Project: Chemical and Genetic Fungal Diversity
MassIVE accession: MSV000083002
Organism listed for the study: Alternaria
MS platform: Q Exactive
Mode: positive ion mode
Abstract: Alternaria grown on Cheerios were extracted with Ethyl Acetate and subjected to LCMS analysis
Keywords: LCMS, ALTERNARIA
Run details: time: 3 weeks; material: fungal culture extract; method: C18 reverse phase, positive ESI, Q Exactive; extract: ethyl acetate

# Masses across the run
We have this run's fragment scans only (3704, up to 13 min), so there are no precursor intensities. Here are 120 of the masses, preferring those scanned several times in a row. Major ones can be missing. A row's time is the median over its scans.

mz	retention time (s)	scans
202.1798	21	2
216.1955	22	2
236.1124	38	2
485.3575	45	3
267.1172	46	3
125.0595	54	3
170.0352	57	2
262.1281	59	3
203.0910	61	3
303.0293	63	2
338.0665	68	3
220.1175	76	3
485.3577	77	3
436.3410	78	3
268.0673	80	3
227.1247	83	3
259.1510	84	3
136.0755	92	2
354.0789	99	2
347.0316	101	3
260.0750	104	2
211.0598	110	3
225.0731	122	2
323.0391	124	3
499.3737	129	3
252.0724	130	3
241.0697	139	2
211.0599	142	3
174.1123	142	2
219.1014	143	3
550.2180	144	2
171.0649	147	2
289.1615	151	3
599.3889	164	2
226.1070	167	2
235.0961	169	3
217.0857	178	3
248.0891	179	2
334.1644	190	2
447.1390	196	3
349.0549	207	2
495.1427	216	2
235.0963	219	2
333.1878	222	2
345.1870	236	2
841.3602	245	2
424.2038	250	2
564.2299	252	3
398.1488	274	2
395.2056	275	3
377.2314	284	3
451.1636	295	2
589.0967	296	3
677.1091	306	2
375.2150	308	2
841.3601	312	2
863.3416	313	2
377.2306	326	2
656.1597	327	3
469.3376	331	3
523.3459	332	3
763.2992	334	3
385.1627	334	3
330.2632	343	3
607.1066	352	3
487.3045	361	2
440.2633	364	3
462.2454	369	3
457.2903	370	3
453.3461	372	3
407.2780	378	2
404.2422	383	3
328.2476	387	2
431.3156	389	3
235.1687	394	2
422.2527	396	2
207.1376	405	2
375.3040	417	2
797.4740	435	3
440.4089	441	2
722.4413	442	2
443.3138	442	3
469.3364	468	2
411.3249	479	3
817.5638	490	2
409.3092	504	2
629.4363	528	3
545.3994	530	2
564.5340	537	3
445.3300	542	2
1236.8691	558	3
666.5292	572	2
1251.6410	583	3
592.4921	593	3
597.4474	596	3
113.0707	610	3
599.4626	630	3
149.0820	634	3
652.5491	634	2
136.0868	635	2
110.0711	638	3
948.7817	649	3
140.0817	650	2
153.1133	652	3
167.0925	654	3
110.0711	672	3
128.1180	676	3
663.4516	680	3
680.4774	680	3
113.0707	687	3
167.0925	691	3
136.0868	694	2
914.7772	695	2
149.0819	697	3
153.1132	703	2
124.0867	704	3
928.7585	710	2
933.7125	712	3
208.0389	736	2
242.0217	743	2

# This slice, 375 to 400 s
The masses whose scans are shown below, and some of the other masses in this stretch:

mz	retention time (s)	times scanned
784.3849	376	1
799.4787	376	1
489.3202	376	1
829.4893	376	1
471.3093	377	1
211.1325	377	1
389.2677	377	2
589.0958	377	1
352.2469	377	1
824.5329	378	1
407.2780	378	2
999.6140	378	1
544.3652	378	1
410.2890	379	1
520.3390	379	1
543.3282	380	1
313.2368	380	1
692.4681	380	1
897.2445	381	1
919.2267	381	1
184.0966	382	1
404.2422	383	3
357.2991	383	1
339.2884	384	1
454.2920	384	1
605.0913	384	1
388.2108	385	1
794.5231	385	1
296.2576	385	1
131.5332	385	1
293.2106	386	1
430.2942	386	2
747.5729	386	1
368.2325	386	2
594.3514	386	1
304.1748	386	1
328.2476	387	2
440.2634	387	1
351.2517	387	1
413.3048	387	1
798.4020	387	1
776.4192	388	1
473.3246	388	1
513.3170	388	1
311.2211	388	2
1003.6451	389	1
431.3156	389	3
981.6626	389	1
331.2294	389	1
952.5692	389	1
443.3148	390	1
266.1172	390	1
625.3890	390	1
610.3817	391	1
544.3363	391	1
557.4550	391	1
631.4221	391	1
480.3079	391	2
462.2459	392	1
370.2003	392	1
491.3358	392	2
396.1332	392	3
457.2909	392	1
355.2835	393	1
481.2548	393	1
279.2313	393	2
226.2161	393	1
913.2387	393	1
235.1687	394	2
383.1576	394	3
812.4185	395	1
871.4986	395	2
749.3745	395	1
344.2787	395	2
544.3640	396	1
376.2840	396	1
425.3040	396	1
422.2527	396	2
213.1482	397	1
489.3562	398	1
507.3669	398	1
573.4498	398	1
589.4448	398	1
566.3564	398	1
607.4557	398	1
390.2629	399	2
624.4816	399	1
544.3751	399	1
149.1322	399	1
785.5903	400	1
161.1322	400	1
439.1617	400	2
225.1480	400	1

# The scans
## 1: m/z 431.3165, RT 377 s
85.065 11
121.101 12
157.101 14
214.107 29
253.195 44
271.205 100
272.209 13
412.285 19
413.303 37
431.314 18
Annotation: Likely formula C27H42O4 ([M+H]+, ion C27H43O4+). Confidence 0.97. Class: Steroids and steroid derivatives.
Annotated peaks:
- 85.065 C5H9O+
- 121.101 C9H13+
- 157.101 C12H13+
- 253.195 C19H25+ loss of C8H18O4
- 271.205 C19H27O+ loss of C8H16O3
- 413.303 C27H41O3+ loss of H2O
- 431.314 precursor

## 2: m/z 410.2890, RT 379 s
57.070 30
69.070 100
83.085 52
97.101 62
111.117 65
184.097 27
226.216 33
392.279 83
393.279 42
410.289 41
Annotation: Likely formula C23H39NO5 ([M+H]+, ion C23H40NO5+). Confidence 0.80.
Annotated peaks:
- 57.070 C4H9+
- 69.070 C5H9+
- 83.085 C6H11+
- 97.101 C7H13+
- 111.117 C8H15+
- 184.097 C9H14NO3+
- 226.216 C14H28NO+ loss of C9H12O4
- 392.279 C23H38NO4+ loss of H2O
- 410.289 precursor

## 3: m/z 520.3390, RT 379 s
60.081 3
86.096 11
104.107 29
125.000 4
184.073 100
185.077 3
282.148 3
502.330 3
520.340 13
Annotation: Level 3: LPC 18:2 | C26H50NO7P | [M+H]+. Double-bond position and branching are not determined.
Annotated peaks:
- 86.096 C5H12N+
- 104.107 C5H14NO+
- 184.073 C5H15NO4P+
- 520.340 precursor

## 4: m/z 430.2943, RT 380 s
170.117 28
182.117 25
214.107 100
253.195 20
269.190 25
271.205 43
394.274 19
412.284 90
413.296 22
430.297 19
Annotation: Level 3: C26H39NO4 | [M+H]+ | CCC(C)c1c(O)c(C(=O)C2C3C(C)CC(C)CC3C=CC2C2(C)OC2C)c(O)n1C or isomer.
Annotated peaks:
- 170.117 C9H16NO2+
- 182.117 C10H16NO2+
- 214.107 C10H16NO4+
- 394.274 C26H36NO2+ loss of 2 H2O
- 412.284 C26H38NO3+ loss of H2O
- 430.297 precursor

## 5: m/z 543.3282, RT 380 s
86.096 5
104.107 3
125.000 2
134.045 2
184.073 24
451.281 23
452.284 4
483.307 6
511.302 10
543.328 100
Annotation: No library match. Formula: undetermined. Losses from the precursor: CH4O to 511.302, C2H4O2 to 483.307. By mass alone: 104.107 C5H14NO+, 86.096 C5H12N+.

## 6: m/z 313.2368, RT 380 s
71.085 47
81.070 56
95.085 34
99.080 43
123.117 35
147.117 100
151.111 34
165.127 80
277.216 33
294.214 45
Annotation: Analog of FA 18:2;O; mass difference +15.9949, +O. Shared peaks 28, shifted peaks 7. Formula C18H32O4, [M+H]+. Likely change: an extra oxygen (hydroxylated or oxidized form). The link is tentative.
Annotated peaks:
- 71.085 C5H11+
- 81.070 C6H9+
- 95.085 C7H11+
- 99.080 C6H11O+
- 123.117 C9H15+ loss of C9H18O4
- 147.117 C11H15+
- 151.111 C10H15O+ loss of C8H18O3
- 165.127 C11H17O+ loss of C7H16O3
- 277.216 C18H29O2+ loss of 2 H2O

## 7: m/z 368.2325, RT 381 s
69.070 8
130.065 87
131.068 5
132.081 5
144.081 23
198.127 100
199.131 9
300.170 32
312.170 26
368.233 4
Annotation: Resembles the [M+H]+ spectrum of Tryprostatin B (CC(C)=CCc1[nH]c2ccccc2c1CC1NC(=O)C2CCCN2C1=O, m/z 352.2020); the precursor differs by +CH4. (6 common, 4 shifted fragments) Ion C22H30N3O2+, neutral C22H29N3O2. The formula is firmer than the structure.
Annotated peaks:
- 69.070 C5H9+
- 130.065 C9H8N+
- 198.127 C14H16N+ loss of C8H14N2O2
- 300.170 C17H22N3O2+ loss of C5H8
- 312.170 C18H22N3O2+ loss of C4H8
- 368.233 precursor

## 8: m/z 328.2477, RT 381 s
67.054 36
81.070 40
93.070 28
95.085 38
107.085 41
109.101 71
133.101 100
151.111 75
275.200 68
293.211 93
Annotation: The ion is C18H34NO4+. Confidence 1.00.
Annotated peaks:
- 67.054 C5H7+
- 81.070 C6H9+
- 93.070 C7H9+
- 95.085 C7H11+
- 107.085 C8H11+
- 109.101 C8H13+
- 133.101 C10H13+
- 151.111 C10H15O+ loss of C8H19NO3
- 275.200 C18H27O2+ loss of 2 H2O + NH3
- 293.211 C18H29O3+ loss of H2O + NH3

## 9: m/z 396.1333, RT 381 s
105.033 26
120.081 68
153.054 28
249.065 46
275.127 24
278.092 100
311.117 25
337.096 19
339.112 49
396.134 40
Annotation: Level 3: C24H17N3O3 | [M+H]+ | 6'-methyl-3-phenylspiro[oxirane-2,7'-quinazolino[3,2-a][1,4]benzodiazepine]-5',13'-dione or isomer | CN1C(=O)c2ccccc2-n2c(nc3ccccc3c2=O)C12OC2c1ccccc1. Class: Organoheterocyclic compounds / Pyrimidodiazepines.
Annotated peaks:
- 105.033 C7H5O+
- 120.081 C8H10N+
- 249.065 C15H9N2O2+ loss of C9H9NO
- 278.092 C16H12N3O2+ loss of C8H6O
- 311.117 C21H15N2O+ loss of C3H3NO2
- 337.096 C22H13N2O2+ loss of C2H5NO
- 339.112 C22H15N2O2+ loss of C2H3NO
- 396.134 precursor

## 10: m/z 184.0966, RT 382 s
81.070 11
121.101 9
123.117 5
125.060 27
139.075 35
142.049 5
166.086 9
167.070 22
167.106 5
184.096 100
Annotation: The ion is C9H14NO3+. Confidence 1.00.
Annotated peaks:
- 81.070 C6H9+ loss of C3H5NO3
- 125.060 C7H9O2+ loss of C2H5NO
- 139.075 C8H11O2+ loss of CH3NO
- 142.049 C6H8NO3+ loss of C3H6
- 166.086 C9H12NO2+ loss of H2O
- 167.070 C9H11O3+ loss of NH3
- 184.096 precursor

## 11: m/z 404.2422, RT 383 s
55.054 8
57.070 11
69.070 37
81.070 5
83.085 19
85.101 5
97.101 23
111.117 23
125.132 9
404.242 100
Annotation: Ion formula probably C23H34NO5+. Confidence 0.76.
Annotated peaks:
- 55.054 C4H7+
- 57.070 C4H9+
- 69.070 C5H9+
- 81.070 C6H9+
- 83.085 C6H11+
- 85.101 C6H13+
- 97.101 C7H13+
- 111.117 C8H15+
- 125.132 C9H17+
- 404.242 precursor

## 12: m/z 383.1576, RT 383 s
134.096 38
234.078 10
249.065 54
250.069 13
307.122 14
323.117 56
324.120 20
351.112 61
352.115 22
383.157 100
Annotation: Ion formula probably C24H20N3O2+. What was isolated is the M+1 isotope of that ion. Confidence 0.50.

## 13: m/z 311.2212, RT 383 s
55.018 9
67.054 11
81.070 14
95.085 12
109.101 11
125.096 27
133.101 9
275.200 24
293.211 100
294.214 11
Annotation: The ion is C18H31O4+. Confidence 1.00.
Annotated peaks:
- 55.018 C3H3O+
- 67.054 C5H7+
- 81.070 C6H9+
- 95.085 C7H11+
- 109.101 C8H13+
- 125.096 C8H13O+ loss of C10H18O3
- 133.101 C10H13+ loss of C8H18O4
- 275.200 C18H27O2+ loss of 2 H2O
- 293.211 C18H29O3+ loss of H2O

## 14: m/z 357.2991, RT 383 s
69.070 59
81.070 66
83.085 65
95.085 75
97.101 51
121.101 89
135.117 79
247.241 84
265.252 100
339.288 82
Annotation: C21H40O4, seen as [M+H]+: MG 18:1. Double-bond position and branching are not determined. Class: monoacylglycerol.
Annotated peaks:
- 69.070 C5H9+
- 81.070 C6H9+
- 83.085 C6H11+
- 95.085 C7H11+
- 97.101 C7H13+
- 121.101 C9H13+
- 135.117 C10H15+
- 247.241 C18H31+
- 265.252 C18H33O+ loss of C3H8O3
- 339.288 C21H39O3+ loss of H2O

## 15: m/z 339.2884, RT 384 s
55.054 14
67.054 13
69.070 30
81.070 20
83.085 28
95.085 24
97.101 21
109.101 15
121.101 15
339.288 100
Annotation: Comes out with scan 14, and together they fit one molecule, C21H40O4, as [M+H]+ there and [M+H-H2O]+ here. The ion is then C21H39O3+.
Annotated peaks:
- 55.054 C4H7+
- 67.054 C5H7+
- 69.070 C5H9+
- 81.070 C6H9+
- 83.085 C6H11+
- 95.085 C7H11+
- 97.101 C7H13+
- 109.101 C8H13+
- 121.101 C9H13+
- 339.288 precursor

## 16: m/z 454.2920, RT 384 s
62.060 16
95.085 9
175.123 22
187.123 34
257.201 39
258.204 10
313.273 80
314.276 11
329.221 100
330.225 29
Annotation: [M+H]+ of LPE 16:0, C21H44NO7P (rule-based lipid annotation). Branching and the place of the chain on the backbone are not determined.
Annotated peaks:
- 62.060 C2H8NO+
- 95.085 C7H11+
- 313.273 C19H37O3+ loss of C2H8NO4P

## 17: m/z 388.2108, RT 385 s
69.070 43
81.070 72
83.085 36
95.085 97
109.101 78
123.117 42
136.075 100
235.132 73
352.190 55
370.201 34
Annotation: The ion is C22H30NO5+. Confidence 0.99.
Annotated peaks:
- 69.070 C5H9+
- 81.070 C6H9+
- 83.085 C6H11+
- 95.085 C7H11+
- 109.101 C8H13+
- 123.117 C9H15+
- 136.075 C8H10NO+
- 235.132 C14H19O3+ loss of C8H11NO2
- 352.190 C22H26NO3+ loss of 2 H2O
- 370.201 C22H28NO4+ loss of H2O

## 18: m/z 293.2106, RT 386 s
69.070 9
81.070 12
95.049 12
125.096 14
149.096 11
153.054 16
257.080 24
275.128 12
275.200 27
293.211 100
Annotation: The ion is C18H29O3+. Confidence 0.99.
Annotated peaks:
- 69.070 C5H9+
- 81.070 C6H9+
- 95.049 C6H7O+ loss of C12H22O2
- 125.096 C8H13O+ loss of C10H16O2
- 149.096 C10H13O+ loss of C8H16O2
- 153.054 C8H9O3+ loss of C10H20
- 275.200 C18H27O2+ loss of H2O
- 293.211 precursor

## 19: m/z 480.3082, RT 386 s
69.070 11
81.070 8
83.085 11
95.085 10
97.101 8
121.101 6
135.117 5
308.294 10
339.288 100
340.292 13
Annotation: [M+H]+ of LPE 18:1, C23H46NO7P (rule-based lipid annotation).
Annotated peaks:
- 69.070 C5H9+
- 81.070 C6H9+
- 83.085 C6H11+
- 95.085 C7H11+
- 97.101 C7H13+
- 121.101 C9H13+
- 135.117 C10H15+
- 308.294 C20H38NO+ loss of C3H9O6P
- 339.288 C21H39O3+ loss of C2H8NO4P

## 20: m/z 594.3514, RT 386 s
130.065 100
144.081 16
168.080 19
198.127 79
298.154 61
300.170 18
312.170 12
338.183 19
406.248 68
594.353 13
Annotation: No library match. Formula: undetermined. By mass alone: 144.081 C10H10N+, 130.065 C9H8N+. Possible markers: 130.065 (indole methylene).

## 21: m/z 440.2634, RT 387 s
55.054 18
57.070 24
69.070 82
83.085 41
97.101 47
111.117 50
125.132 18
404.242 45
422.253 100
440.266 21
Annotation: The ion is C23H38NO7+. Confidence 0.93.
Annotated peaks:
- 55.054 C4H7+
- 57.070 C4H9+
- 69.070 C5H9+
- 83.085 C6H11+
- 97.101 C7H13+
- 111.117 C8H15+
- 125.132 C9H17+
- 404.242 C23H34NO5+ loss of 2 H2O
- 422.253 C23H36NO6+ loss of H2O
- 440.266 precursor

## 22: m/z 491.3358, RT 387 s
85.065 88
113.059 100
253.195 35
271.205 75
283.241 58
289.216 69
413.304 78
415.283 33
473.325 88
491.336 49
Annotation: The ion is C29H47O6+. Confidence 1.00.
Annotated peaks:
- 85.065 C5H9O+
- 113.059 C6H9O2+
- 253.195 C19H25+
- 271.205 C19H27O+
- 283.241 C21H31+
- 289.216 C19H29O2+
- 413.304 C27H41O3+ loss of C2H6O3
- 415.283 C26H39O4+ loss of C3H8O2
- 473.325 C29H45O5+ loss of H2O
- 491.336 precursor

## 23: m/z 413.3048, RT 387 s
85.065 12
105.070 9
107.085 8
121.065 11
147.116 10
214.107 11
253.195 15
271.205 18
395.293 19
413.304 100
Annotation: Appears at about the same time as scan 1, and the two masses fit one molecule, C27H42O4, as [M+H]+ there and [M+H-H2O]+ here. So this ion is probably C27H41O3+.
Annotated peaks:
- 85.065 C5H9O+
- 105.070 C8H9+
- 107.085 C8H11+
- 121.065 C8H9O+
- 147.116 C11H15+
- 253.195 C19H25+ loss of C8H16O3
- 271.205 C19H27O+ loss of C8H14O2
- 395.293 C27H39O2+ loss of H2O
- 413.304 precursor

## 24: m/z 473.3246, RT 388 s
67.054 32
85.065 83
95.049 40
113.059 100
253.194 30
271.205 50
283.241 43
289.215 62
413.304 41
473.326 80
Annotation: Likely formula C29H44O5 ([M+H]+, ion C29H45O5+). Confidence 0.94.
Annotated peaks:
- 67.054 C5H7+
- 85.065 C5H9O+
- 95.049 C6H7O+
- 113.059 C6H9O2+
- 253.194 C19H25+
- 271.205 C19H27O+
- 283.241 C21H31+ loss of C8H14O5
- 289.215 C19H29O2+ loss of C10H16O3
- 413.304 C27H41O3+ loss of C2H4O2
- 473.326 precursor

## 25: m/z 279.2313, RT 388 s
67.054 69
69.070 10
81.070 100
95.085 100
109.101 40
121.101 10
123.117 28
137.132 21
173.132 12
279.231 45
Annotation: The ion is C18H31O2+. Confidence 1.00. Class: Fatty Acyls.
Annotated peaks:
- 67.054 C5H7+
- 69.070 C5H9+
- 81.070 C6H9+ loss of C12H22O2
- 95.085 C7H11+ loss of C11H20O2
- 109.101 C8H13+ loss of C10H18O2
- 121.101 C9H13+ loss of C9H18O2
- 123.117 C9H15+ loss of C9H16O2
- 137.132 C10H17+ loss of C8H14O2
- 279.231 precursor

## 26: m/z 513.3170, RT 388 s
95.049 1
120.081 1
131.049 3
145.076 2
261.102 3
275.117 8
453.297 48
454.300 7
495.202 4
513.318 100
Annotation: Ion formula probably C29H46NaO6+. Confidence 0.51.
Annotated peaks:
- 131.049 C9H7O+
- 453.297 C27H42NaO4+ loss of C2H4O2
- 513.318 precursor

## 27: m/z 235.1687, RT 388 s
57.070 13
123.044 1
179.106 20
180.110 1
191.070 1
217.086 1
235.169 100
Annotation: [M+H]+ of C15H22O2, probably 3,5-Ditert-butyl-4-hydroxybenzaldehyde, CC(C)(C)c1cc(C=O)cc(C(C)(C)C)c1O. Confidence 0.88.
Annotated peaks:
- 57.070 C4H9+ loss of C11H14O2
- 179.106 C11H15O2+ loss of C4H8
- 235.169 precursor
Possible structures for C15H22O2 [M+H]+ (probability):
- 3,5-Ditert-butyl-4-hydroxybenzaldehyde, CC(C)(C)c1cc(C=O)cc(C(C)(C)C)c1O: 0.88
- 3,5-Di-tert-butylsalicylaldehyde, CC(C)(C)c1cc(C=O)c(O)c(C(C)(C)C)c1: 0.06
- not listed: 0.06

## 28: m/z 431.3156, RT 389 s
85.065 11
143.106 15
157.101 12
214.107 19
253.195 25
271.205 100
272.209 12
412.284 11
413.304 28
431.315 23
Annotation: Likely formula C27H42O4 ([M+H]+, ion C27H43O4+). Confidence 0.95. Class: Steroids and steroid derivatives.
Annotated peaks:
- 85.065 C5H9O+
- 143.106 C8H15O2+
- 157.101 C12H13+
- 253.195 C19H25+ loss of C8H18O4
- 271.205 C19H27O+ loss of C8H16O3
- 413.304 C27H41O3+ loss of H2O
- 431.315 precursor

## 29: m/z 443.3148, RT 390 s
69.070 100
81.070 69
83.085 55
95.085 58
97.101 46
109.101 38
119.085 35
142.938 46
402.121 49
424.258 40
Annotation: Ion formula probably C28H43O4+. Confidence 0.85.
Annotated peaks:
- 69.070 C5H9+
- 81.070 C6H9+
- 83.085 C6H11+
- 95.085 C7H11+
- 97.101 C7H13+
- 109.101 C8H13+
- 119.085 C9H11+

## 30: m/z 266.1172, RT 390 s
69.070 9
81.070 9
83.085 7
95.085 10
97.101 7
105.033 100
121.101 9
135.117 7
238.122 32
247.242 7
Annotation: Likely formula C17H15NO2 ([M+H]+, ion C17H16NO2+). Confidence 0.82.
Annotated peaks:
- 69.070 C5H9+ loss of C12H7NO2
- 81.070 C6H9+ loss of C11H7NO2
- 95.085 C7H11+ loss of C10H5NO2
- 105.033 C7H5O+ loss of C10H11NO
- 238.122 C16H16NO+ loss of CO

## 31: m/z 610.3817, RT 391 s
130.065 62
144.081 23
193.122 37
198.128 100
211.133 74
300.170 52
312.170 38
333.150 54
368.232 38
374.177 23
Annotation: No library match. Formula: undetermined. By mass alone: 144.081 C10H10N+, 130.065 C9H8N+. Possible markers: 130.065 (indole methylene).

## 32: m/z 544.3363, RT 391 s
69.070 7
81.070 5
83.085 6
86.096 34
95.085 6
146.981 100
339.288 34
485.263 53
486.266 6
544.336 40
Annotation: [M+Na]+ of LPC 18:1, C26H52NO7P. Confidence 0.91.
Annotated peaks:
- 69.070 C5H9+
- 81.070 C6H9+
- 83.085 C6H11+
- 86.096 C5H12N+
- 95.085 C7H11+
- 146.981 C2H5NaO4P+
- 339.288 C21H39O3+
- 485.263 C23H43NaO7P+ loss of C3H9N
- 544.336 precursor

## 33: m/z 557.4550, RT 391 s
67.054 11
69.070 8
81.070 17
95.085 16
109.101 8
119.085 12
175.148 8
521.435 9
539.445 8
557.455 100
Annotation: The ion is C36H61O4+. Confidence 1.00. Class: Fatty Acyls.
Annotated peaks:
- 67.054 C5H7+
- 69.070 C5H9+
- 81.070 C6H9+
- 95.085 C7H11+
- 109.101 C8H13+
- 119.085 C9H11+
- 175.148 C13H19+
- 521.435 C36H57O2+ loss of 2 H2O
- 539.445 C36H59O3+ loss of H2O
- 557.455 precursor

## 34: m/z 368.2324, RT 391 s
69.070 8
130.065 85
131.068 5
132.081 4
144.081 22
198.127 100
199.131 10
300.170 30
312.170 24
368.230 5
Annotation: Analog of Tryprostatin B (CC(C)=CCc1[nH]c2ccccc2c1CC1NC(=O)C2CCCN2C1=O); mass difference +16.0313, +CH4. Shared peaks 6, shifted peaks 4. Formula C22H29N3O2, [M+H]+. The formula is firmer than the structure.
Annotated peaks:
- 69.070 C5H9+
- 130.065 C9H8N+
- 198.127 C14H16N+ loss of C8H14N2O2
- 300.170 C17H22N3O2+ loss of C5H8
- 312.170 C18H22N3O2+ loss of C4H8
- 368.230 precursor

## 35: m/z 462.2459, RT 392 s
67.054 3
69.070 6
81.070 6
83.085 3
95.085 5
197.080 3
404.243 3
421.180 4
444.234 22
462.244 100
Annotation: Likely formula C23H37NO7 ([M+Na]+, ion C23H37NNaO7+). Confidence 0.93.
Annotated peaks:
- 67.054 C5H7+
- 69.070 C5H9+
- 81.070 C6H9+
- 83.085 C6H11+
- 95.085 C7H11+
- 197.080 C10H13O4+
- 404.243 C23H34NO5+
- 444.234 C23H35NNaO6+ loss of H2O
- 462.244 precursor

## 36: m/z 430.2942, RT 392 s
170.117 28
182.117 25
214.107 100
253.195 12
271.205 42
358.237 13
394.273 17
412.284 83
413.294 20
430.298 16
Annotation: Level 3: C26H39NO4 | [M+H]+ | CCC(C)c1c(O)c(C(=O)C2C3C(C)CC(C)CC3C=CC2C2(C)OC2C)c(O)n1C or isomer.
Annotated peaks:
- 170.117 C9H16NO2+
- 182.117 C10H16NO2+
- 214.107 C10H16NO4+
- 358.237 C22H32NO3+ loss of C4H8O
- 394.273 C26H36NO2+ loss of 2 H2O
- 412.284 C26H38NO3+ loss of H2O
- 430.298 precursor

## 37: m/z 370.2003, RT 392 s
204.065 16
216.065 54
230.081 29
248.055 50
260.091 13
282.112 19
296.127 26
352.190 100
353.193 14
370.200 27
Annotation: The ion is C22H28NO4+. Confidence 1.00.
Annotated peaks:
- 204.065 C11H10NO3+ loss of C11H18O
- 216.065 C12H10NO3+ loss of C10H18O
- 230.081 C13H12NO3+ loss of C9H16O
- 260.091 C14H14NO4+ loss of C8H14
- 282.112 C17H16NO3+ loss of C5H12O
- 296.127 C18H18NO3+ loss of C4H10O
- 352.190 C22H26NO3+ loss of H2O
- 370.200 precursor

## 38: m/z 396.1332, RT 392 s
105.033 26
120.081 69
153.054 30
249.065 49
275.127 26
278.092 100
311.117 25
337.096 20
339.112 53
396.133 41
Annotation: Tentative: 6'-methyl-3-phenylspiro[oxirane-2,7'-quinazolino[3,2-a][1,4]benzodiazepine]-5',13'-dione (C24H17N3O3, [M+H]+), CN1C(=O)c2ccccc2-n2c(nc3ccccc3c2=O)C12OC2c1ccccc1, or a close isomer. Compound class: Pyrimidodiazepines.
Annotated peaks:
- 105.033 C7H5O+
- 120.081 C8H10N+
- 249.065 C15H9N2O2+ loss of C9H9NO
- 278.092 C16H12N3O2+ loss of C8H6O
- 311.117 C21H15N2O+ loss of C3H3NO2
- 337.096 C22H13N2O2+ loss of C2H5NO
- 339.112 C22H15N2O2+ loss of C2H3NO
- 396.133 precursor

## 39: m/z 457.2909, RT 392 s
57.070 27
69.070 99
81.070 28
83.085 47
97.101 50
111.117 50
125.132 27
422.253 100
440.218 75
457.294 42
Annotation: Appears at about the same time as scan 35, and the two masses fit one molecule, C23H37NO7, as [M+Na]+ there and [M+NH4]+ here. So this ion is probably C23H41N2O7+.
Annotated peaks:
- 57.070 C4H9+
- 69.070 C5H9+
- 81.070 C6H9+
- 83.085 C6H11+
- 97.101 C7H13+
- 111.117 C8H15+
- 125.132 C9H17+
- 422.253 C23H36NO6+ loss of H2O + NH3
- 457.294 precursor

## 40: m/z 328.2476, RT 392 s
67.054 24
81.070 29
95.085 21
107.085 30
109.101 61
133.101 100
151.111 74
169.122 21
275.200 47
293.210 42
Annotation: The ion is C18H34NO4+. Confidence 1.00.
Annotated peaks:
- 67.054 C5H7+
- 81.070 C6H9+
- 95.085 C7H11+
- 107.085 C8H11+
- 109.101 C8H13+
- 133.101 C10H13+
- 151.111 C10H15O+ loss of C8H19NO3
- 169.122 C10H17O2+ loss of C8H17NO2
- 275.200 C18H27O2+ loss of 2 H2O + NH3
- 293.210 C18H29O3+ loss of H2O + NH3

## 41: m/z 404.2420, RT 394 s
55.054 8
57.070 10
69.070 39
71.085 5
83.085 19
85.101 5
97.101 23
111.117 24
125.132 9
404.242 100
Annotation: Ion formula probably C23H34NO5+. Confidence 0.76.
Annotated peaks:
- 55.054 C4H7+
- 57.070 C4H9+
- 69.070 C5H9+
- 71.085 C5H11+
- 83.085 C6H11+
- 85.101 C6H13+
- 97.101 C7H13+
- 111.117 C8H15+
- 125.132 C9H17+
- 404.242 precursor

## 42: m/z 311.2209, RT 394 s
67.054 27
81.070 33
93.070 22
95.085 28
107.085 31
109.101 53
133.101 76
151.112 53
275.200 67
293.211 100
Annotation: The ion is C18H31O4+. Confidence 0.99.
Annotated peaks:
- 67.054 C5H7+
- 81.070 C6H9+
- 93.070 C7H9+
- 95.085 C7H11+
- 107.085 C8H11+
- 109.101 C8H13+
- 133.101 C10H13+ loss of C8H18O4
- 151.112 C10H15O+ loss of C8H16O3
- 275.200 C18H27O2+ loss of 2 H2O
- 293.211 C18H29O3+ loss of H2O

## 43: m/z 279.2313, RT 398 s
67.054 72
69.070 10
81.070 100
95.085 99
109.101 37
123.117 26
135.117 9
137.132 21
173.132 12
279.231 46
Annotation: The ion is C18H31O2+. Confidence 1.00. Class: Fatty Acyls.
Annotated peaks:
- 67.054 C5H7+
- 69.070 C5H9+
- 81.070 C6H9+ loss of C12H22O2
- 95.085 C7H11+ loss of C11H20O2
- 109.101 C8H13+ loss of C10H18O2
- 123.117 C9H15+ loss of C9H16O2
- 135.117 C10H15+ loss of C8H16O2
- 137.132 C10H17+ loss of C8H14O2
- 279.231 precursor

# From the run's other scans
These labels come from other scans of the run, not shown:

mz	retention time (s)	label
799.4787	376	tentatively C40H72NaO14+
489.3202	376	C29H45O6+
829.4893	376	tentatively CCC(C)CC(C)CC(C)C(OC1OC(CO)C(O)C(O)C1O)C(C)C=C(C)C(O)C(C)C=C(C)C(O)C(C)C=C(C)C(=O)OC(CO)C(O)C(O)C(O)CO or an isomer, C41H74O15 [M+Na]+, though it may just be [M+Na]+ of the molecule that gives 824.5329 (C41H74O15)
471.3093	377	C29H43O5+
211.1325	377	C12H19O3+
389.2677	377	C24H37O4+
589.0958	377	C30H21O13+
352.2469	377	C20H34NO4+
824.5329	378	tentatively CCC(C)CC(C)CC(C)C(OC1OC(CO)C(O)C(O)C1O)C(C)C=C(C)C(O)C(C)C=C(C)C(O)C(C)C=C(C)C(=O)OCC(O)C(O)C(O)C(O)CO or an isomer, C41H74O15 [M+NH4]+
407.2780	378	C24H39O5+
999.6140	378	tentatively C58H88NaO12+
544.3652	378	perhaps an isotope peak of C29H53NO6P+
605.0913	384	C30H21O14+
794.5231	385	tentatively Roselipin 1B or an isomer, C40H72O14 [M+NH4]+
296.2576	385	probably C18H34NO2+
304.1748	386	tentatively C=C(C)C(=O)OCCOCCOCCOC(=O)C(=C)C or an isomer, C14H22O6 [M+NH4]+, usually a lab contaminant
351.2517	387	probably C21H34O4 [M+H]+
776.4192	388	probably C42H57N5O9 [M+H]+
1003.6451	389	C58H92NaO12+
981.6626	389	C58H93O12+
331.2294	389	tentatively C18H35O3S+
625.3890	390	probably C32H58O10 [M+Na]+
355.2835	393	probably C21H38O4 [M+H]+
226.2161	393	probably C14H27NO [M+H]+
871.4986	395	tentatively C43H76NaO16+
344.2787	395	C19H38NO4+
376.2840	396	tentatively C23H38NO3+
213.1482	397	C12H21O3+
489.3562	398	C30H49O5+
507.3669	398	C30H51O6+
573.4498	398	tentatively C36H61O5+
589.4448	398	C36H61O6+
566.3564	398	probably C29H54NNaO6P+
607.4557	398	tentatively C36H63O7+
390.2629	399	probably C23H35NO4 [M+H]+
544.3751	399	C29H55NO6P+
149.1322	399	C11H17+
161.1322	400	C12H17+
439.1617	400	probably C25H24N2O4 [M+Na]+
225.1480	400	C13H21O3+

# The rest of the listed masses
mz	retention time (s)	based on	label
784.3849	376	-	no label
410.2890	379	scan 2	probably C23H39NO5 [M+H]+
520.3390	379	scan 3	LPC 18:2, C26H50NO7P [M+H]+
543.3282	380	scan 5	no label
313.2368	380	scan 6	probably C18H32O4 [M+H]+
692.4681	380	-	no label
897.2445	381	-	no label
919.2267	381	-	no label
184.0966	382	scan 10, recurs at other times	C9H14NO3+ (perhaps background, or a peak's tail)
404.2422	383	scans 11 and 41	tentatively C23H34NO5+
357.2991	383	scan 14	putatively MG 18:1, C21H40O4 [M+H]+
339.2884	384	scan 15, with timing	probably [M+H-H2O]+ of the molecule that gives 357.2991 (putatively MG 18:1)
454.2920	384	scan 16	LPE 16:0, C21H44NO7P [M+H]+
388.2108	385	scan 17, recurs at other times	C22H30NO5+ (perhaps background, or a peak's tail)
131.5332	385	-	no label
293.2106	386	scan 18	C18H29O3+
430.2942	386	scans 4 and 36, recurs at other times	tentatively CCC(C)c1c(O)c(C(=O)C2C3C(C)CC(C)CC3C=CC2C2(C)OC2C)c(O)n1C or an isomer, C26H39NO4 [M+H]+ (perhaps background, or a peak's tail)
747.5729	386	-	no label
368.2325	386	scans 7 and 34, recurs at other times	probably C22H29N3O2 [M+H]+ (perhaps background, or a peak's tail)
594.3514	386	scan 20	no label
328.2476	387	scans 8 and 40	C18H34NO4+
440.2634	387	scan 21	C23H38NO7+
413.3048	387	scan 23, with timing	probably [M+H-H2O]+ of the molecule that gives 431.3156 (C27H42O4)
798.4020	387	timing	probably [M+Na]+ of the molecule that gives 776.4192 (C42H57N5O9)
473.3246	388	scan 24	probably C29H44O5 [M+H]+
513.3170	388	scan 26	tentatively C29H46NaO6+
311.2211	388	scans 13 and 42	C18H31O4+
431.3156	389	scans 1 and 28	probably C27H42O4 [M+H]+
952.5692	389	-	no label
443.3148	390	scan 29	tentatively C28H43O4+
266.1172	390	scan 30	probably C17H15NO2 [M+H]+
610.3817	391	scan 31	no label
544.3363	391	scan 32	LPC 18:1, C26H52NO7P [M+Na]+
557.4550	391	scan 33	C36H61O4+
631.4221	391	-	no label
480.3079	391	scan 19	LPE 18:1, C23H46NO7P [M+H]+
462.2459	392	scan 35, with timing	probably [M+Na]+ of the molecule that gives 457.2909 (C23H37NO7)
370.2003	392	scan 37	C22H28NO4+
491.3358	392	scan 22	C29H47O6+
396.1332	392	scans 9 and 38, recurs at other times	tentatively 6'-methyl-3-phenylspiro[oxirane-2,7'-quinazolino[3,2-a][1,4]benzodiazepine]-5',13'-dione or an isomer, C24H17N3O3 [M+H]+ (perhaps background, or a peak's tail)
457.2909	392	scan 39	probably C23H37NO7 [M+NH4]+
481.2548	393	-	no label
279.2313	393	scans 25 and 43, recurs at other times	C18H31O2+ (perhaps background, or a peak's tail)
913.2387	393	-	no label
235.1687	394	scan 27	likely 3,5-Ditert-butyl-4-hydroxybenzaldehyde, C15H22O2 [M+H]+, usually a lab contaminant
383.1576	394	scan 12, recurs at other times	perhaps an isotope peak of C24H20N3O2+ (perhaps background, or a peak's tail)
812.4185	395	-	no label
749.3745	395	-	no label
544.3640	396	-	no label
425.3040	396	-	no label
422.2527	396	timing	probably [M+H-H2O]+ of the molecule that gives 457.2909 (C23H37NO7)
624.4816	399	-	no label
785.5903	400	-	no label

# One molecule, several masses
- At 383 s, 2 masses probably come from one molecule, putatively MG 18:1 (C21H40O4): 357.2991 [M+H]+ and 339.2884 [M+H-H2O]+.
- At 388 s, 2 masses probably come from one molecule, C42H57N5O9: 776.4192 [M+H]+ and 798.4020 [M+Na]+.
- At 389 s, 2 masses probably come from one molecule, C27H42O4: 431.3156 [M+H]+ and 413.3048 [M+H-H2O]+.
- At 392 s, 3 masses probably come from one molecule, C23H37NO7: 457.2909 [M+NH4]+, 462.2459 [M+Na]+ and 422.2527 [M+H-H2O]+.